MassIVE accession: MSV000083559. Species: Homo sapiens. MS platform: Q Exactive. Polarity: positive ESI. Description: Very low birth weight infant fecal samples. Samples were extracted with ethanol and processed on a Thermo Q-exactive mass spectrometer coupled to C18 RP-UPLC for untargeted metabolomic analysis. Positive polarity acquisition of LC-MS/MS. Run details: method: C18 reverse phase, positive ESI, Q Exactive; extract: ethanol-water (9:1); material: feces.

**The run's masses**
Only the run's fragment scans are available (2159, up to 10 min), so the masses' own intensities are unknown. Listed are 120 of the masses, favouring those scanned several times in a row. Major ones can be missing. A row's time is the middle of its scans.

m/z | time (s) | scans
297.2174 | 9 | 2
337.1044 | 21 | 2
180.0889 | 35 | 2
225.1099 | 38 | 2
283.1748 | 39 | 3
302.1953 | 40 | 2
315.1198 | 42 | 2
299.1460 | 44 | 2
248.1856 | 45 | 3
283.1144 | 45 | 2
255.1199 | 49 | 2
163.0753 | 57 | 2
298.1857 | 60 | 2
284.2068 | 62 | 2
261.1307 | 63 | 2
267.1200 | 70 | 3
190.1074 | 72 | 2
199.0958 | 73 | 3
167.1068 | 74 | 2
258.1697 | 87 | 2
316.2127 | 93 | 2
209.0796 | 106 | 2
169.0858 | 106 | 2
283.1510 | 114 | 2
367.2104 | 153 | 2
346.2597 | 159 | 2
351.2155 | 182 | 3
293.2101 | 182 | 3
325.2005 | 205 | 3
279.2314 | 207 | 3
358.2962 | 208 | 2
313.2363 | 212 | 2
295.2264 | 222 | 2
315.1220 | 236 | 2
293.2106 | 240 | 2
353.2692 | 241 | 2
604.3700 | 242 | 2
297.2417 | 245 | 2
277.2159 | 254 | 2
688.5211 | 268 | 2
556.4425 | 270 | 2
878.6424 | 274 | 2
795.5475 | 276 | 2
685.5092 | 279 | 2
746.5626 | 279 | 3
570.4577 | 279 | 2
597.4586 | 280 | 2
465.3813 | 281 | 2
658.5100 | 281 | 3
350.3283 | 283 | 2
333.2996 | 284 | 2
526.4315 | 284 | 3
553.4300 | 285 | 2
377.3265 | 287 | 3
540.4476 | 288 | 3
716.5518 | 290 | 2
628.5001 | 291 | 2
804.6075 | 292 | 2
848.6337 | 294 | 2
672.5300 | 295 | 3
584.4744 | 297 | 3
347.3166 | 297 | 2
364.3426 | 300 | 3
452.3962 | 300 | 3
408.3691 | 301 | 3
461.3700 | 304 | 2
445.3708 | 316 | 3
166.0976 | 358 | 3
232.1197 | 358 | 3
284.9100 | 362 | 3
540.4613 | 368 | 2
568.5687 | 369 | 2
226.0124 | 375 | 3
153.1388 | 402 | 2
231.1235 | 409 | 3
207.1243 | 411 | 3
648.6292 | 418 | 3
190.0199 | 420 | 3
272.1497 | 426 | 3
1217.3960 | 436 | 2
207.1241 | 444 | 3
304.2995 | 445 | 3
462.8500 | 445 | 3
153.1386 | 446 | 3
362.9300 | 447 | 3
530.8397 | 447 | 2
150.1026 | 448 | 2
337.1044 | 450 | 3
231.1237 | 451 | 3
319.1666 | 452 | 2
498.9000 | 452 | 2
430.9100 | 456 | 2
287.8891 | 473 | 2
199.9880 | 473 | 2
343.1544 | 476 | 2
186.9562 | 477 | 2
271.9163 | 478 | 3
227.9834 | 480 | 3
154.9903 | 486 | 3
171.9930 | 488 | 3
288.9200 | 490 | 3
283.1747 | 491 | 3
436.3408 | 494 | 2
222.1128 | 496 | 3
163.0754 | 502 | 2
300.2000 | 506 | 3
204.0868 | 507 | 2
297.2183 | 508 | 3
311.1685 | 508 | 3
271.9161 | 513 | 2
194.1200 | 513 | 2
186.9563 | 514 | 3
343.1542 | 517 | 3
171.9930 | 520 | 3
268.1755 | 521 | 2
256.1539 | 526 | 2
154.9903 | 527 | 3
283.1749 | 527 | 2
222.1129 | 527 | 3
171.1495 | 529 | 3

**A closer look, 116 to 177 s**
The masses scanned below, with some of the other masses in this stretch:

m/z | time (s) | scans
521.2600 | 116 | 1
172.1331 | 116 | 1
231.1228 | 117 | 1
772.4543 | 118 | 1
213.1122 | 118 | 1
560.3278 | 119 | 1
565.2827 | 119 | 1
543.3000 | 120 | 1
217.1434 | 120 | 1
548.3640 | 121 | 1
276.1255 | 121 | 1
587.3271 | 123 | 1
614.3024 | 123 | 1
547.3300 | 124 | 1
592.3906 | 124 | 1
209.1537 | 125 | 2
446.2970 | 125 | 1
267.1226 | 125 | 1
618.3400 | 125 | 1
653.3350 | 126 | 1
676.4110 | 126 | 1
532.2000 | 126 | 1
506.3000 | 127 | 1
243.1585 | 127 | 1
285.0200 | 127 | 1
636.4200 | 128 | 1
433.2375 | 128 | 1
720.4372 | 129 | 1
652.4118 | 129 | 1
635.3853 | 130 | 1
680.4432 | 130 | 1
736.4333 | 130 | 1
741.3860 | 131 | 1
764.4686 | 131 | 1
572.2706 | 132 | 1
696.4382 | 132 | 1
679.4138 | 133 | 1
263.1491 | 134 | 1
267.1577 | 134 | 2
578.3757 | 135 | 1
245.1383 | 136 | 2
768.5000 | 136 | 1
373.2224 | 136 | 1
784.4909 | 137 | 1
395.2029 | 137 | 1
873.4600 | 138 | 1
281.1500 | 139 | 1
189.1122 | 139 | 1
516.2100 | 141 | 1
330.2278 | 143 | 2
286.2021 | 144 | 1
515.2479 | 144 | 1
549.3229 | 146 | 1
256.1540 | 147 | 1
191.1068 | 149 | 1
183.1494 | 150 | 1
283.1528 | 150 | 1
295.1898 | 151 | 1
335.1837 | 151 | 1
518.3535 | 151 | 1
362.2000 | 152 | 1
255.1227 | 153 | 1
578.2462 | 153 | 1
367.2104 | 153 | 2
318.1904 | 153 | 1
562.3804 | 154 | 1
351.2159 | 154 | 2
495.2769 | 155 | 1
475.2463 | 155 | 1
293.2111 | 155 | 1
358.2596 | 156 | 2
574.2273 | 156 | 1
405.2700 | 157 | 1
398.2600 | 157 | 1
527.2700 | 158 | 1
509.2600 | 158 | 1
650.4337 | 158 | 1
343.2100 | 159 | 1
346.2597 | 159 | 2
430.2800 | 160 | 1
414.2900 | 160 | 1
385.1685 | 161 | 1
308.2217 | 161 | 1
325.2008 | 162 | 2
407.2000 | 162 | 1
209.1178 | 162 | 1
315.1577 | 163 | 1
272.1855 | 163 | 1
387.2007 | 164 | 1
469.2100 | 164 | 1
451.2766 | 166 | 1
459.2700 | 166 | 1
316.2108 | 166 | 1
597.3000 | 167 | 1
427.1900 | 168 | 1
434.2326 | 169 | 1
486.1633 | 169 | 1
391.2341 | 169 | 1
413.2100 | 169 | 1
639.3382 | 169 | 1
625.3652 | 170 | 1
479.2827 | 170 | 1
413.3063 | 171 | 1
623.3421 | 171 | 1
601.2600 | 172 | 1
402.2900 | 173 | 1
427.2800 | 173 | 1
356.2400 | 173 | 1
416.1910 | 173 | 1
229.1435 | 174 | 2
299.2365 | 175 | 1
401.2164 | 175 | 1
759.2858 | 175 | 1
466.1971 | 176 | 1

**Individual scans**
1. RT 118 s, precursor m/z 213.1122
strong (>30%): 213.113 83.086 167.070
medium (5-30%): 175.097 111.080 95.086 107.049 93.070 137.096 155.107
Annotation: Ion formula C11H17O4+; adduct and structure open. Confidence 1.00.
Peaks:
83.086 = C6H11+
93.070 = C7H9+
95.086 = C7H11+
107.049 = C7H7O+
111.080 = C7H11O+
137.096 = C9H13O+ loss of C2H4O3
155.107 = C9H15O2+ loss of C2H2O2
167.070 = C9H11O3+ loss of C2H6O
175.097 = C8H15O4+ loss of C3H2
213.113 = C11H17O4+ (precursor)

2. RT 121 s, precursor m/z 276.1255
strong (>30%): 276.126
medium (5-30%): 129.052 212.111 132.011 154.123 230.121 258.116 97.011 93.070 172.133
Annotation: Ion formula C12H22NO4S+; adduct and structure open. Confidence 1.00.
Peaks:
93.070 = C7H9+
97.011 = C5H5S+
132.011 = C4H6NO2S+
154.123 = C9H16NO+
172.133 = C9H18NO2+
212.111 = C11H18NOS+ loss of CH2O2 + H2O
230.121 = C11H20NO2S+ loss of CH2O2
258.116 = C12H20NO3S+ loss of H2O
276.126 = C12H22NO4S+ (precursor)

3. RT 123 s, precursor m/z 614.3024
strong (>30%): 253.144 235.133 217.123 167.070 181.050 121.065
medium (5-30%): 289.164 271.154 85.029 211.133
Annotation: [M+NH4]+ of C26H44O15; a weak lead is CC(CC=CCC(C)C(CC(=O)O)OC1OC(COC2OC(C)C(O)C(O)C2O)C(O)C(O)C1O)C(O)CC(=O)O or something close to it. Confidence 0.51.
Peaks:
85.029 = C4H5O2+
121.065 = C8H9O+
167.070 = C9H11O3+
181.050 = C9H9O4+
211.133 = C12H19O3+
217.123 = C14H17O2+
235.133 = C14H19O3+
253.144 = C14H21O4+
271.154 = C14H23O5+
289.164 = C14H25O6+
Ranked candidates for C26H44O15 [M+NH4]+:
CC(CC=CCC(C)C(CC(=O)O)OC1OC(COC2OC(C)C(O)C(O)C2O)C(O)C(O)C1O)C(O)CC(=O)O: 12%
not listed: 88%

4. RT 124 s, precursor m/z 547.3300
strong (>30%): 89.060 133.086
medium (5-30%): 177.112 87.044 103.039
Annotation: Likely dodecaethylene glycol, OCCOCCOCCOCCOCCOCCOCCOCCOCCOCCOCCOCCO (C24H50O13, [M+H]+). Confidence 0.84.
Peaks:
87.044 = C4H7O2+
89.060 = C4H9O2+ from *CCOCCO
103.039 = C4H7O3+
133.086 = C6H13O3+ from *CCOCCOCCO
177.112 = C8H17O4+ from *CCOCCOCCOCCO
Ranked candidates for C24H50O13 [M+H]+:
dodecaethylene glycol, OCCOCCOCCOCCOCCOCCOCCOCCOCCOCCOCCOCCO: 84%
not listed: 16%

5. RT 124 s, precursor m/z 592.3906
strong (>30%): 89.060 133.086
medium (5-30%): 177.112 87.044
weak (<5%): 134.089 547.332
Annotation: Likely formula C26H54O13 ([M+NH4]+, ion C26H58NO13+). Confidence 0.77.
Peaks:
87.044 = C4H7O2+
89.060 = C4H9O2+
133.086 = C6H13O3+
177.112 = C8H17O4+
547.332 = C24H51O13+ loss of C2H7N
Ranked candidates for C26H54O13 [M+NH4]+:
CCOCCOCCOCCOCCOCCOCCOCCOCCOCCOCCOCCOCCO: 43%
OCCOCCOCCOCCOCCOCCCCOCCOCCOCCOCCOCCOCCO: 5%
not listed: 52%

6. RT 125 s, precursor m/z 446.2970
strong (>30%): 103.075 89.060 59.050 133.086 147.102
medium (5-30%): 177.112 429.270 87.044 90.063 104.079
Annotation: Likely nonaethylene glycol monomethyl ether, COCCOCCOCCOCCOCCOCCOCCOCCOCCO (C19H40O10, [M+NH4]+). Confidence 0.74. Likely class: Organooxygen compounds.
Peaks:
59.050 = C3H7O+
87.044 = C4H7O2+
89.060 = C4H9O2+
103.075 = C5H11O2+ from *CCOCCOC
133.086 = C6H13O3+
147.102 = C7H15O3+ from *CCOCCOCCOC
177.112 = C8H17O4+
429.270 = C19H41O10+ loss of NH3
Ranked candidates for C19H40O10 [M+NH4]+:
nonaethylene glycol monomethyl ether, COCCOCCOCCOCCOCCOCCOCCOCCOCCO: 74%
not listed: 26%

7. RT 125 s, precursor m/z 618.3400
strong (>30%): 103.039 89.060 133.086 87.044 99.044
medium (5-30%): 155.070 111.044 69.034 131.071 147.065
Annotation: Fragments with one fitting formula: 103.039 C4H7O3+, 89.060 C4H9O2+, 87.044 C4H7O2+. Commonly read as 89.060 (polyethylene glycol unit), though other structures fit. Formula candidates: C30H53NO10P+ 0.18.

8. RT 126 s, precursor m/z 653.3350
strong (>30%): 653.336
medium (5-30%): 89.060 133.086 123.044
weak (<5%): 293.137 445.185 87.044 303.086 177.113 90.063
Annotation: Likely formula C28H54O15 ([M+Na]+, ion C28H54NaO15+). Another ion of the same compound would help confirm this. Confidence 0.80.
Peaks:
87.044 = C4H7O2+
89.060 = C4H9O2+
123.044 = C7H7O2+
133.086 = C6H13O3+
177.113 = C8H17O4+
653.336 = C28H54NaO15+ (precursor)

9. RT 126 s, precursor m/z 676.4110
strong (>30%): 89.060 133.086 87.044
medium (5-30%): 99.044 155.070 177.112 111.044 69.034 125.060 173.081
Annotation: Tentative composition C30H62NO15+. Confidence 0.59.
Peaks:
69.034 = C4H5O+
87.044 = C4H7O2+
89.060 = C4H9O2+
99.044 = C5H7O2+
111.044 = C6H7O2+
125.060 = C7H9O2+
133.086 = C6H13O3+
155.070 = C8H11O3+
173.081 = C8H13O4+
177.112 = C8H17O4+
Ranked candidates for C30H58O15 [M+NH4]+:
CCOCCOCCOCCOCCOCCOC1COC2C(OCCOCCOCCOCCOCCOCCO)COC12 (in silico): 12%
not listed: 88%

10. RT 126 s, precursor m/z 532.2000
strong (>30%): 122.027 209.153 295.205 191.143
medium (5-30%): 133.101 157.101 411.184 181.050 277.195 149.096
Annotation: Fragments with one fitting formula: 157.101 C12H13+, 133.101 C10H13+. Formula candidates: C27H34NO8S+ 0.34.

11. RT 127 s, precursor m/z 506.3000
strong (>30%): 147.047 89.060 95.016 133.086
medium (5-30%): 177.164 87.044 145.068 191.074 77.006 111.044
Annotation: Fragments with one fitting formula: 89.060 C4H9O2+, 87.044 C4H7O2+. Commonly read as 89.060 (polyethylene glycol unit), though other structures fit.

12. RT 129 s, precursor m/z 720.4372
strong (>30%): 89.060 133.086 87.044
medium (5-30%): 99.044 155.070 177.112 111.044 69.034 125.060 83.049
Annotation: Tentative composition C32H66NO16+. Another ion of the same compound would help confirm this. Confidence 0.86.
Peaks:
69.034 = C4H5O+
83.049 = C5H7O+
87.044 = C4H7O2+
89.060 = C4H9O2+
99.044 = C5H7O2+
111.044 = C6H7O2+
125.060 = C7H9O2+
133.086 = C6H13O3+
155.070 = C8H11O3+
177.112 = C8H17O4+

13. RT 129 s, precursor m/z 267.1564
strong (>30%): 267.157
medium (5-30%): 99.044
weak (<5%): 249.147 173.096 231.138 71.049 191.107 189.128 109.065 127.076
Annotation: Tentative composition C13H24NaO4+. A better scan would help confirm this. Confidence 0.79.
Peaks:
71.049 = C4H7O+
99.044 = C5H7O2+
109.065 = C7H9O+
127.076 = C7H11O2+
189.128 = C13H17O+
249.147 = C13H22NaO3+ loss of H2O
267.157 = C13H24NaO4+ (precursor)

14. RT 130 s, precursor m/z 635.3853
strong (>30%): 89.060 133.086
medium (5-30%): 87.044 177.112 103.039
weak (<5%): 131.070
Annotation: Likely HO-PEG14-OH, OCCOCCOCCOCCOCCOCCOCCOCCOCCOCCOCCOCCOCCOCCO (C28H58O15, [M+H]+). Confidence 0.83. Likely class: Organooxygen compounds.
Peaks:
87.044 = C4H7O2+
89.060 = C4H9O2+ from *CCOCCO
103.039 = C4H7O3+
131.070 = C6H11O3+
133.086 = C6H13O3+ from *CCOCCOCCO
177.112 = C8H17O4+ from *CCOCCOCCOCCO
Ranked candidates for C28H58O15 [M+H]+:
HO-PEG14-OH, OCCOCCOCCOCCOCCOCCOCCOCCOCCOCCOCCOCCOCCOCCO: 83%
not listed: 17%

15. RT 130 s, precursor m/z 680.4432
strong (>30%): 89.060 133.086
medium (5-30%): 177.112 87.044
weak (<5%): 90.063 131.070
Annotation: Likely formula C30H62O15 ([M+NH4]+, ion C30H66NO15+). Confidence 0.87. Likely class: Organooxygen compounds.
Peaks:
87.044 = C4H7O2+
89.060 = C4H9O2+
131.070 = C6H11O3+
133.086 = C6H13O3+
177.112 = C8H17O4+
Ranked candidates for C30H62O15 [M+NH4]+:
CCOCCOCCOCCOCCOCCOCCOCCOCCOCCOCCOCCOCCOCCOCCO: 43%
OCCOCCOCCOCCOCCOCCOCCCCOCCOCCOCCOCCOCCOCCOCCO: 17%
not listed: 40%

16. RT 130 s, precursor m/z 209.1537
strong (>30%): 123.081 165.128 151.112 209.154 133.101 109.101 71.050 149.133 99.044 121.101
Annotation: Ion formula C13H21O2+; adduct and structure open. Confidence 1.00.
Peaks:
71.050 = C4H7O+
99.044 = C5H7O2+
109.101 = C8H13+
121.101 = C9H13+ loss of C4H8O2
123.081 = C8H11O+ loss of C5H10O
133.101 = C10H13+ loss of C3H8O2
149.133 = C11H17+ loss of C2H4O2
151.112 = C10H15O+ loss of C3H6O
165.128 = C11H17O+ loss of C2H4O
209.154 = C13H21O2+ (precursor)

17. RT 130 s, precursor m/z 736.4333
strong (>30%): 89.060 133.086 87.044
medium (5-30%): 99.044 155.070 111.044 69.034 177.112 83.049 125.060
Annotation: Likely formula C32H62O17 ([M+NH4]+, ion C32H66NO17+). Confidence 0.88.
Peaks:
69.034 = C4H5O+
83.049 = C5H7O+
87.044 = C4H7O2+
89.060 = C4H9O2+
99.044 = C5H7O2+
111.044 = C6H7O2+
125.060 = C7H9O2+
133.086 = C6H13O3+
155.070 = C8H11O3+
177.112 = C8H17O4+
Ranked candidates for C32H62O17 [M+NH4]+:
OCCOCCOCCOCCOCCOCCOCCOC1COC2C(OCCOCCOCCOCCOCCOCCO)COC12 (in silico): 12%
not listed: 88%

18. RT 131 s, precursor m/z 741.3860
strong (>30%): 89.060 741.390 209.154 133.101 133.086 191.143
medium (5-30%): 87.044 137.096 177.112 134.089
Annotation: Appears at about the same time as scan 17, and the two masses fit one molecule, C32H62O17, as [M+NH4]+ there and [M+Na]+ here. So this ion is probably C32H62NaO17+.
Peaks:
87.044 = C4H7O2+
89.060 = C4H9O2+
133.086 = C6H13O3+
133.101 = C10H13+
137.096 = C9H13O+
177.112 = C8H17O4+
191.143 = C13H19O+
209.154 = C13H21O2+
741.390 = C32H62NaO17+ (precursor)

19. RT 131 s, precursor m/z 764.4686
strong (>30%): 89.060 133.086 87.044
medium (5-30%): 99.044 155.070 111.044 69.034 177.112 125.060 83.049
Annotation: Fragments with one fitting formula: 89.060 C4H9O2+, 87.044 C4H7O2+. Commonly read as 89.060 (polyethylene glycol unit), though other structures fit.

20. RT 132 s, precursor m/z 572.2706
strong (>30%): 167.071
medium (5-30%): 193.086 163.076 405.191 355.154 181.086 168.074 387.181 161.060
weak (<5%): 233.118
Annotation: [M+NH4]+ of C27H38O12; a weak lead is Ssioriside, COc1cc(CC(CO)C(COC2OCC(O)C(O)C2O)Cc2cc(OC)c(O)c(OC)c2)cc(OC)c1O or something close to it. Confidence 0.69.
Peaks:
161.060 = C10H9O2+
163.076 = C10H11O2+
167.071 = C9H11O3+
181.086 = C10H13O3+
193.086 = C11H13O3+
233.118 = C14H17O3+
405.191 = C22H29O7+

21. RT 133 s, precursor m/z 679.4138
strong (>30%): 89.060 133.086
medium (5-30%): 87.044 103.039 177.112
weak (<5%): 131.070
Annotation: Likely HO-PEG15-OH, OCCOCCOCCOCCOCCOCCOCCOCCOCCOCCOCCOCCOCCOCCOCCO (C30H62O16, [M+H]+). Confidence 0.86.
Peaks:
87.044 = C4H7O2+
89.060 = C4H9O2+ from *CCOCCO
103.039 = C4H7O3+
131.070 = C6H11O3+
133.086 = C6H13O3+ from *CCOCCOCCO
177.112 = C8H17O4+ from *CCOCCOCCOCCO
Ranked candidates for C30H62O16 [M+H]+:
HO-PEG15-OH, OCCOCCOCCOCCOCCOCCOCCOCCOCCOCCOCCOCCOCCOCCOCCO: 86%
not listed: 14%

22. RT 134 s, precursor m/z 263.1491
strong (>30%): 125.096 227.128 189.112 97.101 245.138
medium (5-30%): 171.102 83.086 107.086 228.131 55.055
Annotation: [M+H]+ of C12H22O6. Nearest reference: MG 9:1;O2; the fit is partial. The places of the oxygens and of any double bond are not determined.
Peaks:
55.055 = C4H7+
83.086 = C6H11+
97.101 = C7H13+
107.086 = C8H11+
125.096 = C8H13O+
171.102 = C9H15O3+ loss of C3H8O3
189.112 = C9H17O4+ loss of C3H6O2
227.128 = C12H19O4+ loss of 2 H2O
245.138 = C12H21O5+ loss of H2O

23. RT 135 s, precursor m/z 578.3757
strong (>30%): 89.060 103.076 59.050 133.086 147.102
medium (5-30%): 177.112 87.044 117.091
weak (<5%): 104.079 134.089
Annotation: Likely COCCOCCOCCOCCOCCOCCOCCOCCOCCOCCOCCOCCO (C25H52O13, [M+NH4]+). Confidence 0.73. Likely class: Organooxygen compounds.
Peaks:
59.050 = C3H7O+
87.044 = C4H7O2+
89.060 = C4H9O2+
103.076 = C5H11O2+ from *CCOCCOC
117.091 = C6H13O2+
133.086 = C6H13O3+
147.102 = C7H15O3+ from *CCOCCOCCOC
177.112 = C8H17O4+
Ranked candidates for C25H52O13 [M+NH4]+:
COCCOCCOCCOCCOCCOCCOCCOCCOCCOCCOCCOCCO: 73%
not listed: 27%

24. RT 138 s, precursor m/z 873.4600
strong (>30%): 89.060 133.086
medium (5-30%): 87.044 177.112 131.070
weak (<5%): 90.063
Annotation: Fragments with one fitting formula: 89.060 C4H9O2+, 87.044 C4H7O2+. Commonly read as 89.060 (polyethylene glycol unit), though other structures fit.

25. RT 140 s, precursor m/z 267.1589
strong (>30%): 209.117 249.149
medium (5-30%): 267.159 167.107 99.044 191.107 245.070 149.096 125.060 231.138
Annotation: Ion formula C15H23O4+; adduct and structure open. Confidence 1.00.
Peaks:
99.044 = C5H7O2+
125.060 = C7H9O2+
149.096 = C10H13O+
167.107 = C10H15O2+
191.107 = C12H15O2+ loss of C3H8O2
209.117 = C12H17O3+ loss of C3H6O
231.138 = C15H19O2+ loss of 2 H2O
249.149 = C15H21O3+ loss of H2O
267.159 = C15H23O4+ (precursor)

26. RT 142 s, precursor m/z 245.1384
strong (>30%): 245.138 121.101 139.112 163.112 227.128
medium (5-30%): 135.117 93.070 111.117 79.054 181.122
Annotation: Appears at about the same time as scan 22, and the two masses fit one molecule, C12H22O6, as [M+H]+ there and [M+H-H2O]+ here. That would make the ion C12H21O5+.
Peaks:
79.054 = C6H7+
93.070 = C7H9+
111.117 = C8H15+
121.101 = C9H13+
135.117 = C10H15+
139.112 = C9H15O+
163.112 = C11H15O+
181.122 = C11H17O2+ loss of CH2O2 + H2O
227.128 = C12H19O4+ loss of H2O
245.138 = C12H21O5+ (precursor)
Ranked candidates for C12H20O5 [M+H]+:
Pandangolide 1a, CC1CCCCCC(O)C(=O)C(O)CC(=O)O1: 9%
6-[5-(carboxymethyl)oxolan-2-yl]hexanoic acid, O=C(O)CCCCCC1CCC(CC(=O)O)O1: 5%
O=C(O)CCCCCCCC1OC(=O)CC1O: 3%
not listed: 83%

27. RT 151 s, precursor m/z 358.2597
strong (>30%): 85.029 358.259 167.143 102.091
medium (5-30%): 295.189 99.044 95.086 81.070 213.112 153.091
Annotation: Level 3: CAR 12:1;O | C19H35NO5 | [M+H]+.
Peaks:
81.070 = C6H9+
85.029 = C4H5O2+
95.086 = C7H11+
99.044 = C5H7O2+
102.091 = C5H12NO+
153.091 = C9H13O2+
167.143 = C11H19O+
213.112 = C11H17O4+
295.189 = C17H27O4+
358.259 = C19H36NO5+ (precursor)

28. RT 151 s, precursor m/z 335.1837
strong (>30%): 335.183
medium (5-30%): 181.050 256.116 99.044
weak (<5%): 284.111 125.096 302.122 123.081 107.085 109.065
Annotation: Likely formula C17H28O5 ([M+Na]+, ion C17H28NaO5+). Confidence 0.97.
Peaks:
99.044 = C5H7O2+
107.085 = C8H11+
109.065 = C7H9O+
123.081 = C8H11O+
125.096 = C8H13O+
181.050 = C9H9O4+
335.183 = C17H28NaO5+ (precursor)

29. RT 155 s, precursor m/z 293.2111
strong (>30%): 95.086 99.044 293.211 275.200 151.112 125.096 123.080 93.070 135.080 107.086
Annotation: Ion formula C18H29O3+; adduct and structure open. Confidence 1.00.
Peaks:
93.070 = C7H9+
95.086 = C7H11+
99.044 = C5H7O2+
107.086 = C8H11+
123.080 = C8H11O+
125.096 = C8H13O+
135.080 = C9H11O+
151.112 = C10H15O+
275.200 = C18H27O2+ loss of H2O
293.211 = C18H29O3+ (precursor)

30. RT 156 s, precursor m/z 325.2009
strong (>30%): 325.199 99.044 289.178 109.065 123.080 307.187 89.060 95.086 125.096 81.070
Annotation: Ion formula C18H29O5+; adduct and structure open. Confidence 1.00.
Peaks:
81.070 = C6H9+
95.086 = C7H11+
99.044 = C5H7O2+
109.065 = C7H9O+
123.080 = C8H11O+
125.096 = C8H13O+
289.178 = C18H25O3+ loss of 2 H2O
325.199 = C18H29O5+ (precursor)

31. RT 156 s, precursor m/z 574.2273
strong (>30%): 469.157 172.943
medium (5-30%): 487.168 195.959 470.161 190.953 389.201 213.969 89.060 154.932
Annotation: Fragments with one fitting formula: 89.060 C4H9O2+. Commonly read as 89.060 (polyethylene glycol unit), though other structures fit.

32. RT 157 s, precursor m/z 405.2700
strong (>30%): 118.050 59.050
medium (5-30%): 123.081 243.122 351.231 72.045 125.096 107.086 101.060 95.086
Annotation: Fragments with one fitting formula: 118.050 C4H8NO3+, 107.086 C8H11+, 95.086 C7H11+, 72.045 C3H6NO+, 59.050 C3H7O+.

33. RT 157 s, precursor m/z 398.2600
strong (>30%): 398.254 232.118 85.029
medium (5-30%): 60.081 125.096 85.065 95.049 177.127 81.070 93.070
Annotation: Fragments with one fitting formula: 93.070 C7H9+, 85.029 C4H5O2+, 81.070 C6H9+, 60.081 C3H10N+. Commonly read as 85.029 (the acylcarnitine marker), though other structures fit.

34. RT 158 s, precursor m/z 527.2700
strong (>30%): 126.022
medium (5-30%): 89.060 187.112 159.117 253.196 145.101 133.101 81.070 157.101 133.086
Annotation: Fragments with one fitting formula: 159.117 C12H15+, 157.101 C12H13+, 145.101 C11H13+, 133.101 C10H13+, 89.060 C4H9O2+, 81.070 C6H9+. Commonly read as 89.060 (polyethylene glycol unit), though other structures fit.

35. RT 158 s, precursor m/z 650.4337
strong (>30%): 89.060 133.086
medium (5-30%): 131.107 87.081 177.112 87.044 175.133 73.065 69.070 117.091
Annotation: Likely formula C29H60O14 ([M+NH4]+, ion C29H64NO14+). Confidence 0.72. Likely class: Organooxygen compounds.
Peaks:
69.070 = C5H9+
73.065 = C4H9O+
87.044 = C4H7O2+
87.081 = C5H11O+
89.060 = C4H9O2+
117.091 = C6H13O2+
131.107 = C7H15O2+
133.086 = C6H13O3+
175.133 = C9H19O3+
177.112 = C8H17O4+
Ranked candidates for C29H60O14 [M+NH4]+:
CCCOCCOCCOCCOCCOCCOCCOCCOCCOCCOCCOCCOCCOCCO (in silico): 9%
CC(C)OCCOCCOCCOCCOCCOCCOCCOCCOCCOCCOCCOCCOCCO (in silico): 6%
not listed: 85%

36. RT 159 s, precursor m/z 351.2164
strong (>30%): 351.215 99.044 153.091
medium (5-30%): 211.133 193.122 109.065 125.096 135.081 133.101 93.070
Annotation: Ion formula C20H31O5+; adduct and structure open. Confidence 1.00.
Peaks:
93.070 = C7H9+
99.044 = C5H7O2+
109.065 = C7H9O+
125.096 = C8H13O+
133.101 = C10H13+
135.081 = C9H11O+
153.091 = C9H13O2+
193.122 = C12H17O2+
211.133 = C12H19O3+
351.215 = C20H31O5+ (precursor)

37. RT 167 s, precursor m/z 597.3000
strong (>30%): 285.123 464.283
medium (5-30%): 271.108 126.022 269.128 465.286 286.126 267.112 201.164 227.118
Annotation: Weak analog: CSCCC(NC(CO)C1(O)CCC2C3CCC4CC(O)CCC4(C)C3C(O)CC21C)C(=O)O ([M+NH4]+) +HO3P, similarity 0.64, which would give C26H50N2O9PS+.

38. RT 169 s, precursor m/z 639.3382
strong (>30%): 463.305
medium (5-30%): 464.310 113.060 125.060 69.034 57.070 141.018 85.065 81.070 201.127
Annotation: Neutral losses: C6H8O6 to 463.305. Fragments with one fitting formula: 81.070 C6H9+, 57.070 C4H9+. Formula candidates: C33H51O12+ 0.30.

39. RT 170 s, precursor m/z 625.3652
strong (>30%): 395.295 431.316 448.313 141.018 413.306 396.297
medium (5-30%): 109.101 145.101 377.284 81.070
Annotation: Fragments with one fitting formula: 145.101 C11H13+, 109.101 C8H13+, 81.070 C6H9+.

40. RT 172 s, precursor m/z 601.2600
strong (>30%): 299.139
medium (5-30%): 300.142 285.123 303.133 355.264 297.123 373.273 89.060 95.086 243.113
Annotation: Fragments with one fitting formula: 95.086 C7H11+, 89.060 C4H9O2+.

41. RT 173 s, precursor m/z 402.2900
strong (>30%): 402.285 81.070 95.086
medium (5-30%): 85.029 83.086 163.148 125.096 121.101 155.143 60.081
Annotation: Fragments with one fitting formula: 163.148 C12H19+, 121.101 C9H13+, 95.086 C7H11+, 85.029 C4H5O2+, 83.086 C6H11+, 81.070 C6H9+, 60.081 C3H10N+. Commonly read as 85.029 (the acylcarnitine marker), though other structures fit.

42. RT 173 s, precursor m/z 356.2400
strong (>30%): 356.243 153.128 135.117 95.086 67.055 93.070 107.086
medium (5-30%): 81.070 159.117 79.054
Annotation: Tentative composition C19H34NO5+. Confidence 0.72.
Peaks:
67.055 = C5H7+
79.054 = C6H7+
81.070 = C6H9+
93.070 = C7H9+
95.086 = C7H11+
107.086 = C8H11+
135.117 = C10H15+
153.128 = C10H17O+
159.117 = C12H15+
356.243 = C19H34NO5+ (precursor)

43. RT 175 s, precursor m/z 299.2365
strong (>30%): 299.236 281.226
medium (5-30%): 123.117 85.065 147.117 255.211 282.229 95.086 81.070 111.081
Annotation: Ion formula C21H31O+; adduct and structure open. Confidence 1.00.
Peaks:
81.070 = C6H9+
85.065 = C5H9O+
95.086 = C7H11+
111.081 = C7H11O+
123.117 = C9H15+
147.117 = C11H15+
255.211 = C19H27+ loss of C2H4O
281.226 = C21H29+ loss of H2O
299.236 = C21H31O+ (precursor)

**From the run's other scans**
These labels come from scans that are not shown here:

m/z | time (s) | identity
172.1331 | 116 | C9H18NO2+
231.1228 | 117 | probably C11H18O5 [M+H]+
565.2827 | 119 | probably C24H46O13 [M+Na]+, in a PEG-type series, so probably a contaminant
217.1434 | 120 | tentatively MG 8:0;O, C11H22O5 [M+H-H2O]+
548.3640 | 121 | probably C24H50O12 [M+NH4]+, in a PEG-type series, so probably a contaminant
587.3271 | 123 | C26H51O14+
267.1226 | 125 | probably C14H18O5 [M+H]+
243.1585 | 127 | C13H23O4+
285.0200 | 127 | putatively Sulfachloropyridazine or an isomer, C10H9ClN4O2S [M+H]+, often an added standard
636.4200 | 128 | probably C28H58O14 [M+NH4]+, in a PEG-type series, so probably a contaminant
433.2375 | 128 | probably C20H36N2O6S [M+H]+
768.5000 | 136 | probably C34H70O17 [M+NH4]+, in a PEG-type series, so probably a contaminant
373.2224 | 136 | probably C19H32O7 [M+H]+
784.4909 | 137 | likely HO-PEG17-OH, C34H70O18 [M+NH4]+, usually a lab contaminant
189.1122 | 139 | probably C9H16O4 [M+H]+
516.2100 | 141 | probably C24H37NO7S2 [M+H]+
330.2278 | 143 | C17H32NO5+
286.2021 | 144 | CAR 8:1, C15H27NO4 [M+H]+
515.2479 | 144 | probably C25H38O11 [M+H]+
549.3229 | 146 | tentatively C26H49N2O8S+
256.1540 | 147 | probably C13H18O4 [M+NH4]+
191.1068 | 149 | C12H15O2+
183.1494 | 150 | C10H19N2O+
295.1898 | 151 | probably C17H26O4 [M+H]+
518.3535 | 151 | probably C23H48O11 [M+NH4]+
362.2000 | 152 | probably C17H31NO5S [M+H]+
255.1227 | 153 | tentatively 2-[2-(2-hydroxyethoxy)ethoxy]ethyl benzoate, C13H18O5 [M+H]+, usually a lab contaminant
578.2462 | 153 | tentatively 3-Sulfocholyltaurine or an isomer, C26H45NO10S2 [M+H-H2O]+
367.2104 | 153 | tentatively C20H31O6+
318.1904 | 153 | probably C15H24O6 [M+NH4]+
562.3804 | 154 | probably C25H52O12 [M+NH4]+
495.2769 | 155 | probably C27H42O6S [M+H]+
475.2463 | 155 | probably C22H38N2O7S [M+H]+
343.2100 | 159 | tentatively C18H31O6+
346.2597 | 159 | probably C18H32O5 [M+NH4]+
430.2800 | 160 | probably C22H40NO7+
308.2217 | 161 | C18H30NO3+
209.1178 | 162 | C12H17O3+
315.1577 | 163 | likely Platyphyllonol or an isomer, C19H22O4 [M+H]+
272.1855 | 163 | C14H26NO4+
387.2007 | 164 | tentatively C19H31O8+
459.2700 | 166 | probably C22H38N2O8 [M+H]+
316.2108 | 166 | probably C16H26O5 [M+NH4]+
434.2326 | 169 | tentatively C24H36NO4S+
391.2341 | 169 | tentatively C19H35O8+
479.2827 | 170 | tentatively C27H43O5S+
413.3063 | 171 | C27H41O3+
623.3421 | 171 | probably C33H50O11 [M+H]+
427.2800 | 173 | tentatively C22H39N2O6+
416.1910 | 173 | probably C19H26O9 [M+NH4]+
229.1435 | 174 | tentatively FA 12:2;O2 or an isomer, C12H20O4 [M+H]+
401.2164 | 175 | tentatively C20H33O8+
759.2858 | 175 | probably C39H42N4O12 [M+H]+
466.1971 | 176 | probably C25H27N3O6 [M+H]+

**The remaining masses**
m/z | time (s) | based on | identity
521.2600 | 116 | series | likely an ethoxylated polymer, one of a series with steps of C2H4O
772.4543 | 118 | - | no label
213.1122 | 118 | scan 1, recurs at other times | C11H17O4+ (perhaps background, or a peak's tail)
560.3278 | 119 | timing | probably [M+NH4]+ of the molecule that gives 565.2827 (C24H46O13), in a PEG-type series, so probably a contaminant
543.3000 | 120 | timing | probably [M+H]+ of the molecule that gives 565.2827 (C24H46O13), in a PEG-type series, so probably a contaminant
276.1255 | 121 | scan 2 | C12H22NO4S+
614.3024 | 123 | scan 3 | tentatively CC(CC=CCC(C)C(CC(=O)O)OC1OC(COC2OC(C)C(O)C(O)C2O)C(O)C(O)C1O)C(O)CC(=O)O or an isomer, C26H44O15 [M+NH4]+
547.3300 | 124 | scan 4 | likely dodecaethylene glycol, C24H50O13 [M+H]+, usually a lab contaminant
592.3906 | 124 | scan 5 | probably C26H54O13 [M+NH4]+, in a PEG-type series, so probably a contaminant
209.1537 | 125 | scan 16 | C13H21O2+
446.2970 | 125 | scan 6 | likely nonaethylene glycol monomethyl ether, C19H40O10 [M+NH4]+, usually a lab contaminant
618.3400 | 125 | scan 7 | no label
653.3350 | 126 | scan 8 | probably C28H54O15 [M+Na]+, in a PEG-type series, so probably a contaminant
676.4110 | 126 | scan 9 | tentatively C30H62NO15+, in a PEG-type series, so probably a contaminant
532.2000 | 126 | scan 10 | no label
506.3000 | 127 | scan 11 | no label
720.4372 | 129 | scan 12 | tentatively C32H66NO16+, in a PEG-type series, so probably a contaminant
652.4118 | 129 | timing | probably [M+NH4]+ of the molecule that gives 635.3853 (likely HO-PEG14-OH), usually a lab contaminant
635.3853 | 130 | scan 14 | likely HO-PEG14-OH, C28H58O15 [M+H]+, usually a lab contaminant
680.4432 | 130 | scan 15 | probably C30H62O15 [M+NH4]+, in a PEG-type series, so probably a contaminant
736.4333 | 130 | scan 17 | probably C32H62O17 [M+NH4]+, in a PEG-type series, so probably a contaminant
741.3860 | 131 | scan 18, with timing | probably [M+Na]+ of the molecule that gives 736.4333 (C32H62O17), in a PEG-type series, so probably a contaminant
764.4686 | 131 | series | likely an ethoxylated polymer, one of a series with steps of C2H4O
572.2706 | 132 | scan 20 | tentatively Ssioriside or an isomer, C27H38O12 [M+NH4]+
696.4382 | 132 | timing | probably [M+NH4]+ of the molecule that gives 679.4138 (likely HO-PEG15-OH), usually a lab contaminant
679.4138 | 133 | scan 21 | likely HO-PEG15-OH, C30H62O16 [M+H]+, usually a lab contaminant
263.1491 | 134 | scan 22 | tentatively MG 9:1;O2 or an isomer, C12H22O6 [M+H]+
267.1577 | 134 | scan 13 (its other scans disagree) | tentatively C13H24NaO4+
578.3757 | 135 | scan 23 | likely COCCOCCOCCOCCOCCOCCOCCOCCOCCOCCOCCOCCO, C25H52O13 [M+NH4]+, usually a lab contaminant
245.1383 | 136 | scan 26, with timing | probably [M+H-H2O]+ of the molecule that gives 263.1491 (tentatively MG 9:1;O2 or an isomer)
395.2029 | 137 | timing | probably [M+Na]+ of the molecule that gives 373.2224 (C19H32O7)
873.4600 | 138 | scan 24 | no label
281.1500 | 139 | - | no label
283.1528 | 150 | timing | probably [M+H-H2O]+ of the molecule that gives 318.1904 (C15H24O6)
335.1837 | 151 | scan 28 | probably C17H28O5 [M+Na]+
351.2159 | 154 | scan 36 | C20H31O5+
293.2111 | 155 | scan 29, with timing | probably [M+H-2H2O]+ of the molecule that gives 346.2597 (C18H32O5)
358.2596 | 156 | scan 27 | CAR 12:1;O, C19H35NO5 [M+H]+
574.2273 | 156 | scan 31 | no label
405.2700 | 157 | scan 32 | no label
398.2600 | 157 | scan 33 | no label
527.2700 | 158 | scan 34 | no label
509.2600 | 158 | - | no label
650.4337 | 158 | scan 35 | probably C29H60O14 [M+NH4]+
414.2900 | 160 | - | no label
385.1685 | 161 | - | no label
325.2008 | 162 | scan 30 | C18H29O5+
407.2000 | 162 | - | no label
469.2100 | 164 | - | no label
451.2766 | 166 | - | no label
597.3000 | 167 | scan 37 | no label
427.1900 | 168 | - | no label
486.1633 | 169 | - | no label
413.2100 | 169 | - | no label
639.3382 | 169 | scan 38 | no label
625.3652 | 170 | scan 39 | no label
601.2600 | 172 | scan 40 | no label
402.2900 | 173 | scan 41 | no label
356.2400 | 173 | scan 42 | tentatively C19H34NO5+
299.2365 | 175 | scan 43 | C21H31O+

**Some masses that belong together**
- At 119 s, 3 masses probably come from one molecule, C24H46O13, in a PEG-type series, so probably a contaminant: 565.2827 [M+Na]+, 543.3000 [M+H]+ and 560.3278 [M+NH4]+.
- At 130 s, 2 masses probably come from one molecule, likely HO-PEG14-OH (C28H58O15), usually a lab contaminant: 635.3853 [M+H]+ and 652.4118 [M+NH4]+.
- At 130 s, 2 masses probably come from one molecule, C32H62O17, in a PEG-type series, so probably a contaminant: 736.4333 [M+NH4]+ and 741.3860 [M+Na]+.
- At 133 s, 2 masses probably come from one molecule, likely HO-PEG15-OH (C30H62O16), usually a lab contaminant: 679.4138 [M+H]+ and 696.4382 [M+NH4]+.
- At 134 s, 2 masses probably come from one molecule, tentatively MG 9:1;O2 or an isomer (C12H22O6): 263.1491 [M+H]+ and 245.1383 [M+H-H2O]+.
- At 136 s, 2 masses probably come from one molecule, C19H32O7: 373.2224 [M+H]+ and 395.2029 [M+Na]+.
- At 153 s, 2 masses probably come from one molecule, C15H24O6: 318.1904 [M+NH4]+ and 283.1528 [M+H-H2O]+.
- At 159 s, 2 masses probably come from one molecule, C18H32O5: 346.2597 [M+NH4]+ and 293.2111 [M+H-2H2O]+.